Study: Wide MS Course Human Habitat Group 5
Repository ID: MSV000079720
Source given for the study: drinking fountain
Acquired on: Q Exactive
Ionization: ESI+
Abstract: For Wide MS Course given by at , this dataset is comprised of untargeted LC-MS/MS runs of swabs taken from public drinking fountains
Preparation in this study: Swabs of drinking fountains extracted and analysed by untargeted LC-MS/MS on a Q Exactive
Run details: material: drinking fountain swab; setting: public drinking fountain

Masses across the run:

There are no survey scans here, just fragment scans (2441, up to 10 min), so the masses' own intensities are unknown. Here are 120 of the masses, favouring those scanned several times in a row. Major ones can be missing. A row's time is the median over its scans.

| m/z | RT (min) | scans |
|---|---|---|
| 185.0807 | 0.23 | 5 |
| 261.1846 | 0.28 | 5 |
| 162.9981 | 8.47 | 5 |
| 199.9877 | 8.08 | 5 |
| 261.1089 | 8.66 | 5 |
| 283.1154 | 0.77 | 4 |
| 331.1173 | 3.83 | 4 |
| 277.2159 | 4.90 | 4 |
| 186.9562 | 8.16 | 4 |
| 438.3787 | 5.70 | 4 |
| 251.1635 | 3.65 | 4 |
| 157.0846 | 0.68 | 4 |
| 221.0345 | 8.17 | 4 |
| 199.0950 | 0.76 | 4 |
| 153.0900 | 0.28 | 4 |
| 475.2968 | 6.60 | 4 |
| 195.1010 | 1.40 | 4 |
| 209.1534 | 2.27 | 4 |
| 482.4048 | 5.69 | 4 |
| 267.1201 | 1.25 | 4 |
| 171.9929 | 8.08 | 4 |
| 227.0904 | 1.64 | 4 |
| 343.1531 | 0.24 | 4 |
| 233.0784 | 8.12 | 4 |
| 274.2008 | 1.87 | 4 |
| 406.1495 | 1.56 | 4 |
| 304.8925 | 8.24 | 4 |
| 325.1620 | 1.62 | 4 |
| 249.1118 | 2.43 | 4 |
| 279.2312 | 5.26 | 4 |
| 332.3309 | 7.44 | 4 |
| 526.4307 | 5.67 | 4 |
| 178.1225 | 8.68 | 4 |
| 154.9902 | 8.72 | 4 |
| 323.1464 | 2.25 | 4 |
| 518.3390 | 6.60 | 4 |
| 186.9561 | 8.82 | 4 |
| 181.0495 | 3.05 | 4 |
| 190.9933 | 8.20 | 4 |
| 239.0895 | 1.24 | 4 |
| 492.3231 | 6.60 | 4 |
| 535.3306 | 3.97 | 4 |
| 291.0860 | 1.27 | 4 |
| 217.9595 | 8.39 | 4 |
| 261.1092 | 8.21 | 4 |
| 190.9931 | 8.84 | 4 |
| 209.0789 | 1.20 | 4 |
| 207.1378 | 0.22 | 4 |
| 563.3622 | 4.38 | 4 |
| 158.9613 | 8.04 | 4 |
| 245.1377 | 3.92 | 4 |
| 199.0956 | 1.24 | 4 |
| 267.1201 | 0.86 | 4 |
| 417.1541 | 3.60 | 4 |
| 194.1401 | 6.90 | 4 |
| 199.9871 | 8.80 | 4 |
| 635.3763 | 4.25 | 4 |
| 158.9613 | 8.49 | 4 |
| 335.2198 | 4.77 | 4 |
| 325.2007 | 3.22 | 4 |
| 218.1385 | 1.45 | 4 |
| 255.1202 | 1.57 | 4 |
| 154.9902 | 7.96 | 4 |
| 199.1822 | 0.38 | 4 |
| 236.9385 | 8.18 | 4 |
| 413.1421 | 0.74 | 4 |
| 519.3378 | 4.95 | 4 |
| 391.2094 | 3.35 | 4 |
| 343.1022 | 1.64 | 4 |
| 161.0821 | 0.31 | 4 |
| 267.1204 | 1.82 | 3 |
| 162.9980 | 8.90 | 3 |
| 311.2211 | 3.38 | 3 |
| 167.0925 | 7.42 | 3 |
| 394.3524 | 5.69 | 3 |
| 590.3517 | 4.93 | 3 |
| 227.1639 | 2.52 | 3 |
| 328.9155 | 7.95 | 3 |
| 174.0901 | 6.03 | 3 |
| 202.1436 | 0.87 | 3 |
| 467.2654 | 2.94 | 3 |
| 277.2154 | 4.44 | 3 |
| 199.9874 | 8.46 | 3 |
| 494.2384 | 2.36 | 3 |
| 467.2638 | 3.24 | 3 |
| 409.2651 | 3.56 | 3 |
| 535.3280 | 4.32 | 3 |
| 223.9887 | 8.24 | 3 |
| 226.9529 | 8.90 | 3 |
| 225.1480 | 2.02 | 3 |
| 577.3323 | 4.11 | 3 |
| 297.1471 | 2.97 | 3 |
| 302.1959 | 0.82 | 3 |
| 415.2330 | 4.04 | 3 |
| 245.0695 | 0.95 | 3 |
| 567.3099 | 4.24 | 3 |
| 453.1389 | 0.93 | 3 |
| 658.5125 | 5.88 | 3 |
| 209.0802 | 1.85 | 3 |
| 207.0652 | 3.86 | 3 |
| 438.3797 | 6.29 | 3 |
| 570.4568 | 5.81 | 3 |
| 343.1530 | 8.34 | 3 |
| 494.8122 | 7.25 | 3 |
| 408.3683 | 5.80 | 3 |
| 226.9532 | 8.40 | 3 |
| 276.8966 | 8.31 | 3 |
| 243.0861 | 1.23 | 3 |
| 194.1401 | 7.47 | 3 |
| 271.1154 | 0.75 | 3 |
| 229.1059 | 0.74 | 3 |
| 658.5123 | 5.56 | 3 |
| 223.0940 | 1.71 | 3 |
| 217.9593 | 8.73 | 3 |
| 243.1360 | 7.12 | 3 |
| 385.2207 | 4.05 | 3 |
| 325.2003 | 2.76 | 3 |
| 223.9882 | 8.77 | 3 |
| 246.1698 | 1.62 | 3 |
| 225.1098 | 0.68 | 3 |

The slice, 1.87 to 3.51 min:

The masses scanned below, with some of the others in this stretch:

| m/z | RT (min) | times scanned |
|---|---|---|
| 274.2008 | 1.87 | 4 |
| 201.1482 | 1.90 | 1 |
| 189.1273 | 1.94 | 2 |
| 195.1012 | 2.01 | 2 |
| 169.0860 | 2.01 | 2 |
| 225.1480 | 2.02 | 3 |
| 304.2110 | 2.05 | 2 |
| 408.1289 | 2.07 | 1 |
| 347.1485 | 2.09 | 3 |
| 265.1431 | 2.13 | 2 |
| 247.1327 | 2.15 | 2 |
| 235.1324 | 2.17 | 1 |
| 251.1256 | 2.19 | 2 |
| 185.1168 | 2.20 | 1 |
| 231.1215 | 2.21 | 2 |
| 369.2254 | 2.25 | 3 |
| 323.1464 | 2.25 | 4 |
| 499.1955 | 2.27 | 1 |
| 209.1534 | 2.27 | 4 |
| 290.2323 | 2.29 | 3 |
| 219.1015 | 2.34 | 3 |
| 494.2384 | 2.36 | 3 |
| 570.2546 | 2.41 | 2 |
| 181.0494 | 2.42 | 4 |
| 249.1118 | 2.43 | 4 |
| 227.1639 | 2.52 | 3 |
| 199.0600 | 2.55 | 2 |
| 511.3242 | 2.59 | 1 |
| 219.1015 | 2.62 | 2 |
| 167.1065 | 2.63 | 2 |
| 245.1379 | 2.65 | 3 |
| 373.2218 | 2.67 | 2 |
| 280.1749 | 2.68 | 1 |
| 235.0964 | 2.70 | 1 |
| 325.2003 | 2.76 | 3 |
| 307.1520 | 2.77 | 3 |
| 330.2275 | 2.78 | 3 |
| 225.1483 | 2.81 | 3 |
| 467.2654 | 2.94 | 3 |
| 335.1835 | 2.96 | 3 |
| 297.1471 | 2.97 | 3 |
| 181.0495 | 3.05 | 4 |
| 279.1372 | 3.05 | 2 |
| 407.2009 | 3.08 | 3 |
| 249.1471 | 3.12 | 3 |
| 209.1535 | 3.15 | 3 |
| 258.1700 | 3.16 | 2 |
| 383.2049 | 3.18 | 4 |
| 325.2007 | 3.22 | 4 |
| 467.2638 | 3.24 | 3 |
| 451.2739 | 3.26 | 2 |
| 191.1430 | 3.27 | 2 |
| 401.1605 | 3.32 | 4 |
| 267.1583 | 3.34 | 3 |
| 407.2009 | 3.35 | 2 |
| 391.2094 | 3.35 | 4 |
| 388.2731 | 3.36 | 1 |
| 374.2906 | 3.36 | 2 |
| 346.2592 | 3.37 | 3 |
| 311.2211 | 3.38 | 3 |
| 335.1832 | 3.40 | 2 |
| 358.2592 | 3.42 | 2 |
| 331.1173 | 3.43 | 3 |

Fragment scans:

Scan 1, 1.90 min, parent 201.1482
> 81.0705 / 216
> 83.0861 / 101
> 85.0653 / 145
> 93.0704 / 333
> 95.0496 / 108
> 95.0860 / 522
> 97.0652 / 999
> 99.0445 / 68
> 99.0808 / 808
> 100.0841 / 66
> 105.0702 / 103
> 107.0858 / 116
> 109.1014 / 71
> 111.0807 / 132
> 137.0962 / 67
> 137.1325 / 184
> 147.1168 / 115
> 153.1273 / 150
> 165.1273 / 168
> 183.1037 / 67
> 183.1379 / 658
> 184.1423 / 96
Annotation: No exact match. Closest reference: 3-Hydroxydecanoic acid, CCCCCCCC(O)CC(=O)O ([M+H-H2O]+ 171.1380), shifted by +30.0106 (+CH2O). Ion formula C11H21O3+. The scaffold is a hypothesis.
Fragment ions: 81.0705: C6H9+; 83.0861: C6H11+; 85.0653: C5H9O+; 93.0704: C7H9+; 95.0860: C7H11+; 97.0652: C6H9O+; 99.0445: C5H7O2+; 99.0808: C6H11O+; 107.0858: C8H11+; 109.1014: C8H13+ (loss of C3H8O3); 111.0807: C7H11O+ (loss of C4H10O2); 137.0962: C9H13O+; 153.1273: C10H17O+ (loss of CH4O2); 165.1273: C11H17O+ (loss of 2 H2O); 183.1379: C11H19O2+ (loss of H2O)

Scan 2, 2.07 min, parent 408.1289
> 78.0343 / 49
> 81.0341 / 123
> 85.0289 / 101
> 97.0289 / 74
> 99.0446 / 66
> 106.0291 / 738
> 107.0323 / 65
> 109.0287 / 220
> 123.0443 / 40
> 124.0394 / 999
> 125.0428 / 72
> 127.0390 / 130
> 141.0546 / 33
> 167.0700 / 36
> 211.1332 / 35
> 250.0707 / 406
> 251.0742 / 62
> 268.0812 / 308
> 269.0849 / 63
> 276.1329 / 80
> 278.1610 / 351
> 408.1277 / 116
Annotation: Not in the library, but it fragments like Poliothrysoside (O=C(OCC1OC(Oc2ccc(O)cc2CO)C(O)C(O)C1O)c1ccccc1) offset by +0.9952 = +N -CH. That gives C19H21NO9 ([M+H]+). The formula is firmer than the structure.
Fragment ions: 78.0343: C5H4N+; 81.0341: C5H5O+; 85.0289: C4H5O2+; 97.0289: C5H5O2+; 106.0291: C6H4NO+; 109.0287: C6H5O2+; 123.0443: C7H7O2+; 124.0394: C6H6NO2+; 127.0390: C6H7O3+; 141.0546: C7H9O3+; 250.0707: C12H12NO5+; 268.0812: C12H14NO6+; 408.1277: C19H22NO9+ precursor

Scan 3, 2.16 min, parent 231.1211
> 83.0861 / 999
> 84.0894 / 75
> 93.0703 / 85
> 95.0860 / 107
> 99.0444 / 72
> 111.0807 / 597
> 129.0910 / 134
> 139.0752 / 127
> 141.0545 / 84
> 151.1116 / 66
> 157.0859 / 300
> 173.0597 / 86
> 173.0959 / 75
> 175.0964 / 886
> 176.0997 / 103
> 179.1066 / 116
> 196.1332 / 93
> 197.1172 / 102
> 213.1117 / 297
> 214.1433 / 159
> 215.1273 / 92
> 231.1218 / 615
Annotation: Ion formula probably C11H19O5+. A better scan would help confirm this. Estimated probability 0.82.
Fragment ions: 83.0861: C6H11+; 93.0703: C7H9+; 95.0860: C7H11+; 99.0444: C5H7O2+; 111.0807: C7H11O+; 129.0910: C7H13O2+; 139.0752: C8H11O2+ (loss of C3H8O3); 141.0545: C7H9O3+ (loss of C4H10O2); 151.1116: C10H15O+ (loss of CH4O4); 157.0859: C8H13O3+ (loss of C3H6O2); 175.0964: C8H15O4+ (loss of C3H4O); 213.1117: C11H17O4+ (loss of H2O); 231.1218: C11H19O5+ precursor

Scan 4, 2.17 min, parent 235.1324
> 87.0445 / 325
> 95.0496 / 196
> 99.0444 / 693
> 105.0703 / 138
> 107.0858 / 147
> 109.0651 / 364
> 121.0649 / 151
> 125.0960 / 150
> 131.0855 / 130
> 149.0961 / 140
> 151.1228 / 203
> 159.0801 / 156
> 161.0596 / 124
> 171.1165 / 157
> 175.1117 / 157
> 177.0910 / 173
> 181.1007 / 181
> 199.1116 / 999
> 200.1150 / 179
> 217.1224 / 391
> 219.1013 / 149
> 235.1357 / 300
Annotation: Ion formula C14H19O3+; adduct and structure open. Estimated probability 1.00.
Fragment ions: 87.0445: C4H7O2+; 95.0496: C6H7O+; 99.0444: C5H7O2+; 105.0703: C8H9+; 107.0858: C8H11+; 109.0651: C7H9O+; 121.0649: C8H9O+; 131.0855: C10H11+; 159.0801: C11H11O+ (loss of C3H8O2); 161.0596: C10H9O2+ (loss of C4H10O); 171.1165: C13H15+ (loss of CH2O2 + H2O); 175.1117: C12H15O+ (loss of C2H4O2); 177.0910: C11H13O2+ (loss of C3H6O); 181.1007: C14H13+ (loss of 3 H2O); 199.1116: C14H15O+ (loss of 2 H2O); 217.1224: C14H17O2+ (loss of H2O); 219.1013: C13H15O3+ (loss of CH4); 235.1357: C14H19O3+ precursor

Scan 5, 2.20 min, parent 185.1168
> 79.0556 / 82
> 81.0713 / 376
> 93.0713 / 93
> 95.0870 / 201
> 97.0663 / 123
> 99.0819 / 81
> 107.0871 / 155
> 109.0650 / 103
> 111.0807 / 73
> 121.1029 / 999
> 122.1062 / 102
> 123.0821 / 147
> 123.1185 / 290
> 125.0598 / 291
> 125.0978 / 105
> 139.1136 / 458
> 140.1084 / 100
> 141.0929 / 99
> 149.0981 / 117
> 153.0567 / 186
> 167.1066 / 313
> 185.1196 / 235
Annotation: Ion formula C10H17O3+; adduct and structure open. This ion alone may not settle the call.

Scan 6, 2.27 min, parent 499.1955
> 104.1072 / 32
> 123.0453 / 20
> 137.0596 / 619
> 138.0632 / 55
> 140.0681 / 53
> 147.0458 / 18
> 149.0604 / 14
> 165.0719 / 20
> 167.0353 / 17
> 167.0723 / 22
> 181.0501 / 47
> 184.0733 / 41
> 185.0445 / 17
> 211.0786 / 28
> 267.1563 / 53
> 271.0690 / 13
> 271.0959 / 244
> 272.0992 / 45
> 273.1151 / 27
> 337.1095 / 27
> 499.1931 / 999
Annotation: Likely formula C25H32O9 ([M+Na]+, ion C25H32NaO9+). Estimated probability 0.94.
Fragment ions: 137.0596: C8H9O2+; 181.0501: C9H9O4+; 267.1563: C13H24NaO4+; 271.0959: C16H15O4+; 499.1931: C25H32NaO9+ precursor

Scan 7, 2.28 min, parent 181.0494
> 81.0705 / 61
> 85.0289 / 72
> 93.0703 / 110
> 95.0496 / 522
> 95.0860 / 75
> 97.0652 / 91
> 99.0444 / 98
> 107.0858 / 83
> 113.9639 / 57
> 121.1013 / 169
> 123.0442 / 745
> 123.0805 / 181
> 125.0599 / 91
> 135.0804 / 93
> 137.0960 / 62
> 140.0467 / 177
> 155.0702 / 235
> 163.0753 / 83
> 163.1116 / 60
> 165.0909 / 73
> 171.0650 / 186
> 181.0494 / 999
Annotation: Ion formula C9H9O4+; adduct and structure open. Possibly formed in the source. Estimated probability 1.00.
Fragment ions: 81.0705: C6H9+ (loss of C3O4); 85.0289: C4H5O2+ (loss of C5H4O2); 93.0703: C7H9+ (loss of C2O4); 95.0496: C6H7O+ (loss of C3H2O3); 97.0652: C6H9O+ (loss of C3O3); 99.0444: C5H7O2+ (loss of C4H2O2); 123.0442: C7H7O2+ (loss of C2H2O2); 125.0599: C7H9O2+ (loss of C2O2); 140.0467: C7H8O3+•; 181.0494: C9H9O4+ precursor

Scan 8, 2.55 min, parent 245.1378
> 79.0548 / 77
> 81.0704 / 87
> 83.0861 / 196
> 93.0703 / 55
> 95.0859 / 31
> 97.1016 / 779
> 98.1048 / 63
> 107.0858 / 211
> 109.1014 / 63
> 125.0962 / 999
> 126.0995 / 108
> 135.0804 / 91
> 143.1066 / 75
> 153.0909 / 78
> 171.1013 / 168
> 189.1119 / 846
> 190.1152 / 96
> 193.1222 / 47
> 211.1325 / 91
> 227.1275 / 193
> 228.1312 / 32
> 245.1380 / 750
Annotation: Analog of Azelaic acid (O=C(O)CCCCCCCC(=O)O); mass difference +56.0262, +C3H4O. Formula C12H20O5, [M+H]+. The link is tentative.
Fragment ions: 79.0548: C6H7+; 81.0704: C6H9+; 83.0861: C6H11+; 93.0703: C7H9+; 97.1016: C7H13+; 107.0858: C8H11+; 109.1014: C8H13+; 143.1066: C8H15O2+; 171.1013: C9H15O3+ (loss of C3H6O2); 189.1119: C9H17O4+ (loss of C3H4O); 227.1275: C12H19O4+ (loss of H2O); 245.1380: C12H21O5+ precursor

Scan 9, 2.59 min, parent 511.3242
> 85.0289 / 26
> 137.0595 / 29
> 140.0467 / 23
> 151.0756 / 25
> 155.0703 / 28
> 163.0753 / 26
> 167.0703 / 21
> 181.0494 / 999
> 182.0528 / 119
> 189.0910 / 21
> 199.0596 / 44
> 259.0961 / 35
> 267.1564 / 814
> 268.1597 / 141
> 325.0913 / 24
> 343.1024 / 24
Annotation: Ion formula C26H48NaO8+; adduct and structure open. Estimated probability 0.98.
Fragment ions: 181.0494: C9H9O4+; 199.0596: C9H11O5+; 267.1564: C13H24NaO4+

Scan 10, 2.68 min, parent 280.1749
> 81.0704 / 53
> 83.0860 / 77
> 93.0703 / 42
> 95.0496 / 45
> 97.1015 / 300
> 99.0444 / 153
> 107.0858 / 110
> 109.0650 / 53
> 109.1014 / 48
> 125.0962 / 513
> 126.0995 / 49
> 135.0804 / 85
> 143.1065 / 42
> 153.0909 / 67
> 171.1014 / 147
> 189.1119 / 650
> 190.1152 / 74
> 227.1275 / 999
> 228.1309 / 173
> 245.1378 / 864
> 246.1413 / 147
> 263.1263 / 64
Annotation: Likely formula C12H22O6 ([M+NH4]+, ion C12H26NO6+). Estimated probability 0.98.
Fragment ions: 81.0704: C6H9+; 83.0860: C6H11+; 93.0703: C7H9+; 95.0496: C6H7O+; 97.1015: C7H13+; 99.0444: C5H7O2+; 107.0858: C8H11+; 109.0650: C7H9O+; 109.1014: C8H13+; 143.1065: C8H15O2+; 171.1014: C9H15O3+; 189.1119: C9H17O4+ (loss of C3H9NO2); 227.1275: C12H19O4+ (loss of 2 H2O + NH3); 245.1378: C12H21O5+ (loss of H2O + NH3)

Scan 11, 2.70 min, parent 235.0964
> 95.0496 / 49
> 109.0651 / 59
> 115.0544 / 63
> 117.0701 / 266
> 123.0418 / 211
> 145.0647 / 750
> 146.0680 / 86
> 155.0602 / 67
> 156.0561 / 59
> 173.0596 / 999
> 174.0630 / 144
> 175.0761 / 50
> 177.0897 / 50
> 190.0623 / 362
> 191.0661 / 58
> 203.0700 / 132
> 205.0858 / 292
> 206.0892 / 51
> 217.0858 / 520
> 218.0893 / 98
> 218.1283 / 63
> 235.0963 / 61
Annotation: Ion formula C13H15O4+; adduct and structure open. Estimated probability 1.00.
Fragment ions: 95.0496: C6H7O+; 109.0651: C7H9O+; 115.0544: C9H7+; 117.0701: C9H9+; 145.0647: C10H9O+ (loss of C3H6O3); 173.0596: C11H9O2+ (loss of C2H6O2); 175.0761: C11H11O2+ (loss of C2H4O2); 190.0623: C11H10O3+•; 203.0700: C12H11O3+ (loss of CH4O); 205.0858: C12H13O3+ (loss of CH2O); 217.0858: C13H13O3+ (loss of H2O); 235.0963: C13H15O4+ precursor

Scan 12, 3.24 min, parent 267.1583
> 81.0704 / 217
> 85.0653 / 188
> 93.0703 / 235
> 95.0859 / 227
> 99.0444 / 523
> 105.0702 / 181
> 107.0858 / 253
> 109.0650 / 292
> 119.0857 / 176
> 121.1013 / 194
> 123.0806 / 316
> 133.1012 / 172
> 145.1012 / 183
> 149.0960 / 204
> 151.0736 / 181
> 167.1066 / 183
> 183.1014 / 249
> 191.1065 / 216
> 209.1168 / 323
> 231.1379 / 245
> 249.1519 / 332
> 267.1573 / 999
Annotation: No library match. Formula: undetermined. Losses from the precursor: 2 H2O to 231.1379. By mass alone: 145.1012 C11H13+, 119.0857 C9H11+, 109.0650 C7H9O+, 107.0858 C8H11+, 105.0702 C8H9+, 99.0444 C5H7O2+, 95.0859 C7H11+, 93.0703 C7H9+, 85.0653 C5H9O+, 81.0704 C6H9+.

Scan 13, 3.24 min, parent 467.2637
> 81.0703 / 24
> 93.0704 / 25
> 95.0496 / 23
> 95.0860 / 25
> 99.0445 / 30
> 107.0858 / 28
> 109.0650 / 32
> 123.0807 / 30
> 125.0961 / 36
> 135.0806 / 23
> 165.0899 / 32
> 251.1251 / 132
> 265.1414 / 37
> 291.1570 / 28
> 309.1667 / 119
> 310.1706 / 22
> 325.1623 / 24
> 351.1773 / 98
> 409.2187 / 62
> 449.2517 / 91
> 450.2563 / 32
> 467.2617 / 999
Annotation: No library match. Ranked ion formulas (unconfirmed): C23H40NaO8+, score 0.24. By mass alone: 109.0650 C7H9O+, 107.0858 C8H11+, 99.0445 C5H7O2+, 95.0860 C7H11+, 95.0496 C6H7O+, 93.0704 C7H9+, 81.0703 C6H9+.

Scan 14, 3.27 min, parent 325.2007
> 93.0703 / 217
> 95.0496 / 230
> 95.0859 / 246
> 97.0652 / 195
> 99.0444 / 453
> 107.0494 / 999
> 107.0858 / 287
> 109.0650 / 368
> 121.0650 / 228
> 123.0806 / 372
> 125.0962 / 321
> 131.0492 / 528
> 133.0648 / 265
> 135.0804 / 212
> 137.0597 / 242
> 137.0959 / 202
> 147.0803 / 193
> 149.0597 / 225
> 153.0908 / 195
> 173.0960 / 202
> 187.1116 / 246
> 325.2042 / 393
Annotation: Likely formula C18H28O5 ([M+H]+, ion C18H29O5+). A better scan would help confirm this. Estimated probability 0.82.
Fragment ions: 93.0703: C7H9+; 95.0496: C6H7O+; 95.0859: C7H11+; 97.0652: C6H9O+; 99.0444: C5H7O2+; 107.0494: C7H7O+; 107.0858: C8H11+; 109.0650: C7H9O+; 121.0650: C8H9O+; 131.0492: C9H7O+; 133.0648: C9H9O+; 137.0597: C8H9O2+; 137.0959: C9H13O+; 147.0803: C10H11O+; 149.0597: C9H9O2+; 173.0960: C12H13O+; 325.2042: C18H29O5+ precursor

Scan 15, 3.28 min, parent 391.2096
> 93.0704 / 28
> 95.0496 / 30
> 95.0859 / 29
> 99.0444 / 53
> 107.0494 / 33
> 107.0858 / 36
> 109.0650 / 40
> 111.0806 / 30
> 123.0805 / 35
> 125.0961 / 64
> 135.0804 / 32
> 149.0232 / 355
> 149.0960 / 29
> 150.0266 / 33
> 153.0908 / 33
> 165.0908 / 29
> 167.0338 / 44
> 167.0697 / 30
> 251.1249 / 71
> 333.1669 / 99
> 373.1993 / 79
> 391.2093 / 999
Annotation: Ion formula probably C20H32NaO6+. A better scan would help confirm this. Estimated probability 0.79.
Fragment ions: 93.0704: C7H9+; 95.0496: C6H7O+; 95.0859: C7H11+; 99.0444: C5H7O2+; 107.0494: C7H7O+; 107.0858: C8H11+; 109.0650: C7H9O+; 111.0806: C7H11O+; 149.0232: C8H5O3+; 165.0908: C10H13O2+; 167.0338: C8H7O4+; 167.0697: C9H11O3+; 251.1249: C12H20NaO4+; 333.1669: C17H26NaO5+ (loss of C3H6O); 373.1993: C20H30NaO5+ (loss of H2O); 391.2093: C20H32NaO6+ precursor

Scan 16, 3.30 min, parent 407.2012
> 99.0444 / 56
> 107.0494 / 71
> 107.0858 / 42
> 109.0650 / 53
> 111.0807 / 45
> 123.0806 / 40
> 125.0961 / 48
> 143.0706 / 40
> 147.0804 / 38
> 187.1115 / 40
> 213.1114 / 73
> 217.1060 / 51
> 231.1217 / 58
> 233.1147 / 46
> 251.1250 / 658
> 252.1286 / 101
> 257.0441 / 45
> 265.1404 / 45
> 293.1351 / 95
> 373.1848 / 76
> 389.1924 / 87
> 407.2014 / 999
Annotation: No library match. Ranked ion formulas (unconfirmed): C17H31N2O9+, score 0.62. Top candidate: [M+H]+ of C17H30N2O9. If C17H31N2O9+: assigned ions: 389.1924 C17H29N2O8+, 293.1351 C11H21N2O7+, 265.1404 C10H21N2O6+, 251.1250 C9H19N2O6+, 233.1147 C9H17N2O5+, 231.1217 C11H19O5+, 213.1114 C11H17O4+, 187.1115 C13H15O+, 147.0804 C10H11O+, 143.0706 C7H11O3+, 111.0807 C7H11O+, 109.0650 C7H9O+, 107.0858 C8H11+, 107.0494 C7H7O+, 99.0444 C5H7O2+. Losses from the precursor: H2O to 389.1924.

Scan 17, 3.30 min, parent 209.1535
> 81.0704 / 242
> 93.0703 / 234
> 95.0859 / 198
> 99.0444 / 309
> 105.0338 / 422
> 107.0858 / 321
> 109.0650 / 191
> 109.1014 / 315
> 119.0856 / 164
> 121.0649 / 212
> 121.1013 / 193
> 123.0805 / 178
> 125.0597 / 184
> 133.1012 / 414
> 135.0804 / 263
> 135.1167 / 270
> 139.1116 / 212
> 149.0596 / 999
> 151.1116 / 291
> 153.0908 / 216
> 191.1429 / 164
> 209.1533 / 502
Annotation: Likely formula C13H20O2 ([M+H]+, ion C13H21O2+). Estimated probability 0.83.
Fragment ions: 81.0704: C6H9+; 93.0703: C7H9+; 95.0859: C7H11+; 99.0444: C5H7O2+; 105.0338: C7H5O+; 107.0858: C8H11+; 109.0650: C7H9O+; 109.1014: C8H13+; 119.0856: C9H11+ (loss of C4H10O2); 121.0649: C8H9O+ (loss of C5H12O); 125.0597: C7H9O2+ (loss of C6H12); 135.1167: C10H15+ (loss of C3H6O2); 139.1116: C9H15O+ (loss of C4H6O); 151.1116: C10H15O+ (loss of C3H6O); 191.1429: C13H19O+ (loss of H2O); 209.1533: C13H21O2+ precursor
Chance of each structure for C13H20O2 [M+H]+: CC(=O)C=CC12OC1(C)CCCC2(C)C, p=12%; CC1=CC(=O)CC(C)(C)C1C=CC(C)O, p=6%; other, p=82%

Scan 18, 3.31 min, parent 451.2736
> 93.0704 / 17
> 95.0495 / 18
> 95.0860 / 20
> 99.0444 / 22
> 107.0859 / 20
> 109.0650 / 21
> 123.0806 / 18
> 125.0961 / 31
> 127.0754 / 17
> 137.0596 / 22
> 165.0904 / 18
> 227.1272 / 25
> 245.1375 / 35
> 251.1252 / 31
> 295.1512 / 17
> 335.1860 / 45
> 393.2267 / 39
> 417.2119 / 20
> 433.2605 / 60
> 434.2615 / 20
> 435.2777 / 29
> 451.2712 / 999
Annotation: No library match. Formula: undetermined. By mass alone: 109.0650 C7H9O+, 107.0859 C8H11+, 99.0444 C5H7O2+, 95.0860 C7H11+, 95.0495 C6H7O+, 93.0704 C7H9+.

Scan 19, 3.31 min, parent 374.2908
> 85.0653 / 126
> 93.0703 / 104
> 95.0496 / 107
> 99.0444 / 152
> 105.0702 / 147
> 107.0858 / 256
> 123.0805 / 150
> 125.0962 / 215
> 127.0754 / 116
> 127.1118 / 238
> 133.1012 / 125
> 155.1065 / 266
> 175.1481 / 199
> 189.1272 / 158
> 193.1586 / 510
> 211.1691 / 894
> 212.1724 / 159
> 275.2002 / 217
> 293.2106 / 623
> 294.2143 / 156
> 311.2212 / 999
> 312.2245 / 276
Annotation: Ion formula probably C20H40NO5+. The call may need more than this one scan. Estimated probability 0.51.
Fragment ions: 85.0653: C5H9O+; 93.0703: C7H9+; 95.0496: C6H7O+; 99.0444: C5H7O2+; 105.0702: C8H9+; 107.0858: C8H11+; 127.0754: C7H11O2+; 127.1118: C8H15O+; 155.1065: C9H15O2+; 175.1481: C13H19+; 189.1272: C13H17O+; 193.1586: C13H21O+; 211.1691: C13H23O2+; 275.2002: C18H27O2+; 293.2106: C18H29O3+; 311.2212: C18H31O4+

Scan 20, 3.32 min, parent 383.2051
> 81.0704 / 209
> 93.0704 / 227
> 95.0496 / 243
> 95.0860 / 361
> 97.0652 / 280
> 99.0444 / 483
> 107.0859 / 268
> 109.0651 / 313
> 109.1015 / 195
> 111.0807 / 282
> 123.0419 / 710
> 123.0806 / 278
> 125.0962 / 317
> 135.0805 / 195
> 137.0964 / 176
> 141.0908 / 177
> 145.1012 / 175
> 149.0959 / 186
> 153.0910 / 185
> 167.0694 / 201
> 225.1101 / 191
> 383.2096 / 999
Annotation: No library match. Formula: undetermined. By mass alone: 145.1012 C11H13+, 137.0964 C9H13O+, 111.0807 C7H11O+, 109.1015 C8H13+, 109.0651 C7H9O+, 107.0859 C8H11+, 99.0444 C5H7O2+, 97.0652 C6H9O+, 95.0860 C7H11+, 95.0496 C6H7O+, 93.0704 C7H9+, 81.0704 C6H9+.

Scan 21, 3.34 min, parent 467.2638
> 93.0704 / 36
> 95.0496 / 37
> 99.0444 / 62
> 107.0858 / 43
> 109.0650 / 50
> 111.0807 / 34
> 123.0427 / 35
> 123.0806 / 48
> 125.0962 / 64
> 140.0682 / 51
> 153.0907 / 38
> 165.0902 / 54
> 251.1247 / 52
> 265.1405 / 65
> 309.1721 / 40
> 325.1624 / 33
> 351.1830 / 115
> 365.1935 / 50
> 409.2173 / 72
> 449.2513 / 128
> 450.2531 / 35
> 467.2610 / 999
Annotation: Ion formula probably C23H40NaO8+. A better scan would help confirm this. Estimated probability 0.69.
Fragment ions: 93.0704: C7H9+; 95.0496: C6H7O+; 99.0444: C5H7O2+; 107.0858: C8H11+; 109.0650: C7H9O+; 111.0807: C7H11O+; 123.0427: C5H8NaO2+; 165.0902: C10H13O2+; 251.1247: C12H20NaO4+; 265.1405: C13H22NaO4+; 325.1624: C15H26NaO6+; 365.1935: C18H30NaO6+; 449.2513: C23H38NaO7+ (loss of H2O); 467.2610: C23H40NaO8+ precursor

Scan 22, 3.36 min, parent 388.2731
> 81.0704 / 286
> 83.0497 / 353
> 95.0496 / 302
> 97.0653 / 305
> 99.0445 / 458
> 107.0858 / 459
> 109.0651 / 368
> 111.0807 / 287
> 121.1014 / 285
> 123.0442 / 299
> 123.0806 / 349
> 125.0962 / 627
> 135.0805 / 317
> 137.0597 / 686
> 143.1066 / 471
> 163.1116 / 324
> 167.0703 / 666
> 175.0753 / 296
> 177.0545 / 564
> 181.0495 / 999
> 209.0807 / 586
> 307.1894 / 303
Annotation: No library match. Formula: undetermined. By mass alone: 111.0807 C7H11O+, 109.0651 C7H9O+, 107.0858 C8H11+, 99.0445 C5H7O2+, 97.0653 C6H9O+, 95.0496 C6H7O+, 83.0497 C5H7O+, 81.0704 C6H9+.

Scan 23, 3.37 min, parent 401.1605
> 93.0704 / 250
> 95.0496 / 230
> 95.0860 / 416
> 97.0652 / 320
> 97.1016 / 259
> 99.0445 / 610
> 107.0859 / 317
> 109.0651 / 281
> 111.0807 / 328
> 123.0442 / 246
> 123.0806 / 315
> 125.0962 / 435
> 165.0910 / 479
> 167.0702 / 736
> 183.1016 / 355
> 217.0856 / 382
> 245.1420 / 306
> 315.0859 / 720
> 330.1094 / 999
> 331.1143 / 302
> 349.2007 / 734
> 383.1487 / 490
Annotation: Ion formula probably C22H25O7+. Estimated probability 0.57.
Fragment ions: 93.0704: C7H9+; 95.0496: C6H7O+; 95.0860: C7H11+; 97.0652: C6H9O+; 97.1016: C7H13+; 99.0445: C5H7O2+; 107.0859: C8H11+; 109.0651: C7H9O+; 111.0807: C7H11O+; 123.0442: C7H7O2+; 165.0910: C10H13O2+; 167.0702: C9H11O3+; 183.1016: C10H15O3+; 217.0856: C13H13O3+; 315.0859: C17H15O6+ (loss of C5H10O); 330.1094: C18H18O6+•; 383.1487: C22H23O6+ (loss of H2O)

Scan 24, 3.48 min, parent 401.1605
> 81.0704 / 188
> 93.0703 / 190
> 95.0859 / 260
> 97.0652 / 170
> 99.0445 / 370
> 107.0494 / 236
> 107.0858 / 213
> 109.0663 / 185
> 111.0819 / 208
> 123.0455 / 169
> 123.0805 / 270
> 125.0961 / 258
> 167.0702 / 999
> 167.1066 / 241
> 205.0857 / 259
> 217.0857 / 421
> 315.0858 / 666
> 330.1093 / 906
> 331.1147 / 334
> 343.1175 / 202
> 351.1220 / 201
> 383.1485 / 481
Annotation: [M+H-H2O]+ of C22H26O8: syringaresinol, COc1cc(C2OCC3C(c4cc(OC)c(O)c(OC)c4)OCC23)cc(OC)c1O. Estimated probability 0.92.
Fragment ions: 81.0704: C6H9+; 93.0703: C7H9+; 95.0859: C7H11+; 97.0652: C6H9O+; 99.0445: C5H7O2+; 107.0494: C7H7O+; 107.0858: C8H11+; 167.0702: C9H11O3+; 167.1066: C10H15O2+; 205.0857: C12H13O3+; 217.0857: C13H13O3+; 315.0858: C17H15O6+ (loss of C5H10O); 330.1093: C18H18O6+•; 343.1175: C19H19O6+ (loss of C3H6O); 351.1220: C21H19O5+; 383.1485: C22H23O6+ (loss of H2O)
Chance of each structure for C22H26O8 [M+H-H2O]+: syringaresinol, COc1cc(C2OCC3C(c4cc(OC)c(O)c(OC)c4)OCC23)cc(OC)c1O, p=92%; other, p=8%

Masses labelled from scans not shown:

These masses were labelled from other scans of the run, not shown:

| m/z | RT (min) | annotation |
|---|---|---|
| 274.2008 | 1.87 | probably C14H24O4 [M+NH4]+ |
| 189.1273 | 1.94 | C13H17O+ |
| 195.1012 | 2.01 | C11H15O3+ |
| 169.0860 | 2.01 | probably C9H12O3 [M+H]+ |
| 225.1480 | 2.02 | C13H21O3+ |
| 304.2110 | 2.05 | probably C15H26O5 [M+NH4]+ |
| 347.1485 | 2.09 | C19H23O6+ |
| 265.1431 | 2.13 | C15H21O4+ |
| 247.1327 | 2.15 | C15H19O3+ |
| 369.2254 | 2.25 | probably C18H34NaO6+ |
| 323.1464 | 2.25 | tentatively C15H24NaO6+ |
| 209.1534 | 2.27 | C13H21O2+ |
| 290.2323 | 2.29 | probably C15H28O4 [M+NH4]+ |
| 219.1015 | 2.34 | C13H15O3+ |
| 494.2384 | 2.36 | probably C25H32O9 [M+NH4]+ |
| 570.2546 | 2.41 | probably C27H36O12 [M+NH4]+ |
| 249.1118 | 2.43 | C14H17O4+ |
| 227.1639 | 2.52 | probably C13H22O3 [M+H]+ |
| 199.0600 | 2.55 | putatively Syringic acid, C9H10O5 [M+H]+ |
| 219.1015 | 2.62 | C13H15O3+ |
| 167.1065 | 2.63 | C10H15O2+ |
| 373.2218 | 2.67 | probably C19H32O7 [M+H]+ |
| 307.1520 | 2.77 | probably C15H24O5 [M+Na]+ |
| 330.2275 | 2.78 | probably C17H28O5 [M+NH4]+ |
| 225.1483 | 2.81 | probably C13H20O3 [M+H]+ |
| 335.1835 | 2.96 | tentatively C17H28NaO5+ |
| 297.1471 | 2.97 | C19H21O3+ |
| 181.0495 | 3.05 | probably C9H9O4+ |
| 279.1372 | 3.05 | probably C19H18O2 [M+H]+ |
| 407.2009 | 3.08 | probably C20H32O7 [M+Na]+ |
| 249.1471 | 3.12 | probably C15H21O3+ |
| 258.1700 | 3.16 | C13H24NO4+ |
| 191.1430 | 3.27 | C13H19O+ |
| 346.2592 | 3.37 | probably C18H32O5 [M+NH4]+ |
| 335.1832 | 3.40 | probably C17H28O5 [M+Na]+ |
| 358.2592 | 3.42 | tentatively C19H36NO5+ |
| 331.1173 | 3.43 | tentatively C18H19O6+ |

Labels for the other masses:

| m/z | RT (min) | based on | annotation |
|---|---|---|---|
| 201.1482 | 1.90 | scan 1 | C11H21O3+ |
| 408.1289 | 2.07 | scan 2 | probably C19H21NO9 [M+H]+ |
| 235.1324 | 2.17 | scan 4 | C14H19O3+ |
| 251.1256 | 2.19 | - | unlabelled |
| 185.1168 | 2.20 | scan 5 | probably C10H17O3+ |
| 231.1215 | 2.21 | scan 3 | tentatively C11H19O5+ |
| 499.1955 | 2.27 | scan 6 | probably C25H32O9 [M+Na]+ |
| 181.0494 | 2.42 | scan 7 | C9H9O4+ |
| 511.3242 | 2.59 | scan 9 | C26H48NaO8+ |
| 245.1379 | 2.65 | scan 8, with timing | probably [M+H-H2O]+ of the molecule that gives 280.1749 (C12H22O6) |
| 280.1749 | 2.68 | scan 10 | probably C12H22O6 [M+NH4]+ |
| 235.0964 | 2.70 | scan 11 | C13H15O4+ |
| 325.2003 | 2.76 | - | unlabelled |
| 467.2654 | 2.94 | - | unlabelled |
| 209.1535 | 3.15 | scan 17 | probably C13H20O2 [M+H]+ |
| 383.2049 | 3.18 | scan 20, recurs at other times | unlabelled (perhaps background, or a peak's tail) |
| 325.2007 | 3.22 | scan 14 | probably C18H28O5 [M+H]+ |
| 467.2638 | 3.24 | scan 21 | tentatively C23H40NaO8+ |
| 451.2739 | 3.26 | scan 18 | unlabelled |
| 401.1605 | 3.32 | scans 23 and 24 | syringaresinol, C22H26O8 [M+H-H2O]+ |
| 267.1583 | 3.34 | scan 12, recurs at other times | unlabelled (perhaps background, or a peak's tail) |
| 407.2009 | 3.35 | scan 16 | unlabelled |
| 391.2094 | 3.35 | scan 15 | tentatively C20H32NaO6+ |
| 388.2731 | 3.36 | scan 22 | unlabelled |
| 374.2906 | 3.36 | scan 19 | tentatively C20H40NO5+ |
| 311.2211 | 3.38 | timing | probably [M+H-H2O]+ of the molecule that gives 346.2592 (C18H32O5) |

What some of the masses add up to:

- At 2.68 min, 2 masses probably come from one molecule, C12H22O6: 280.1749 [M+NH4]+ and 245.1379 [M+H-H2O]+.
- At 3.37 min, 2 masses probably come from one molecule, C18H32O5: 346.2592 [M+NH4]+ and 311.2211 [M+H-H2O]+.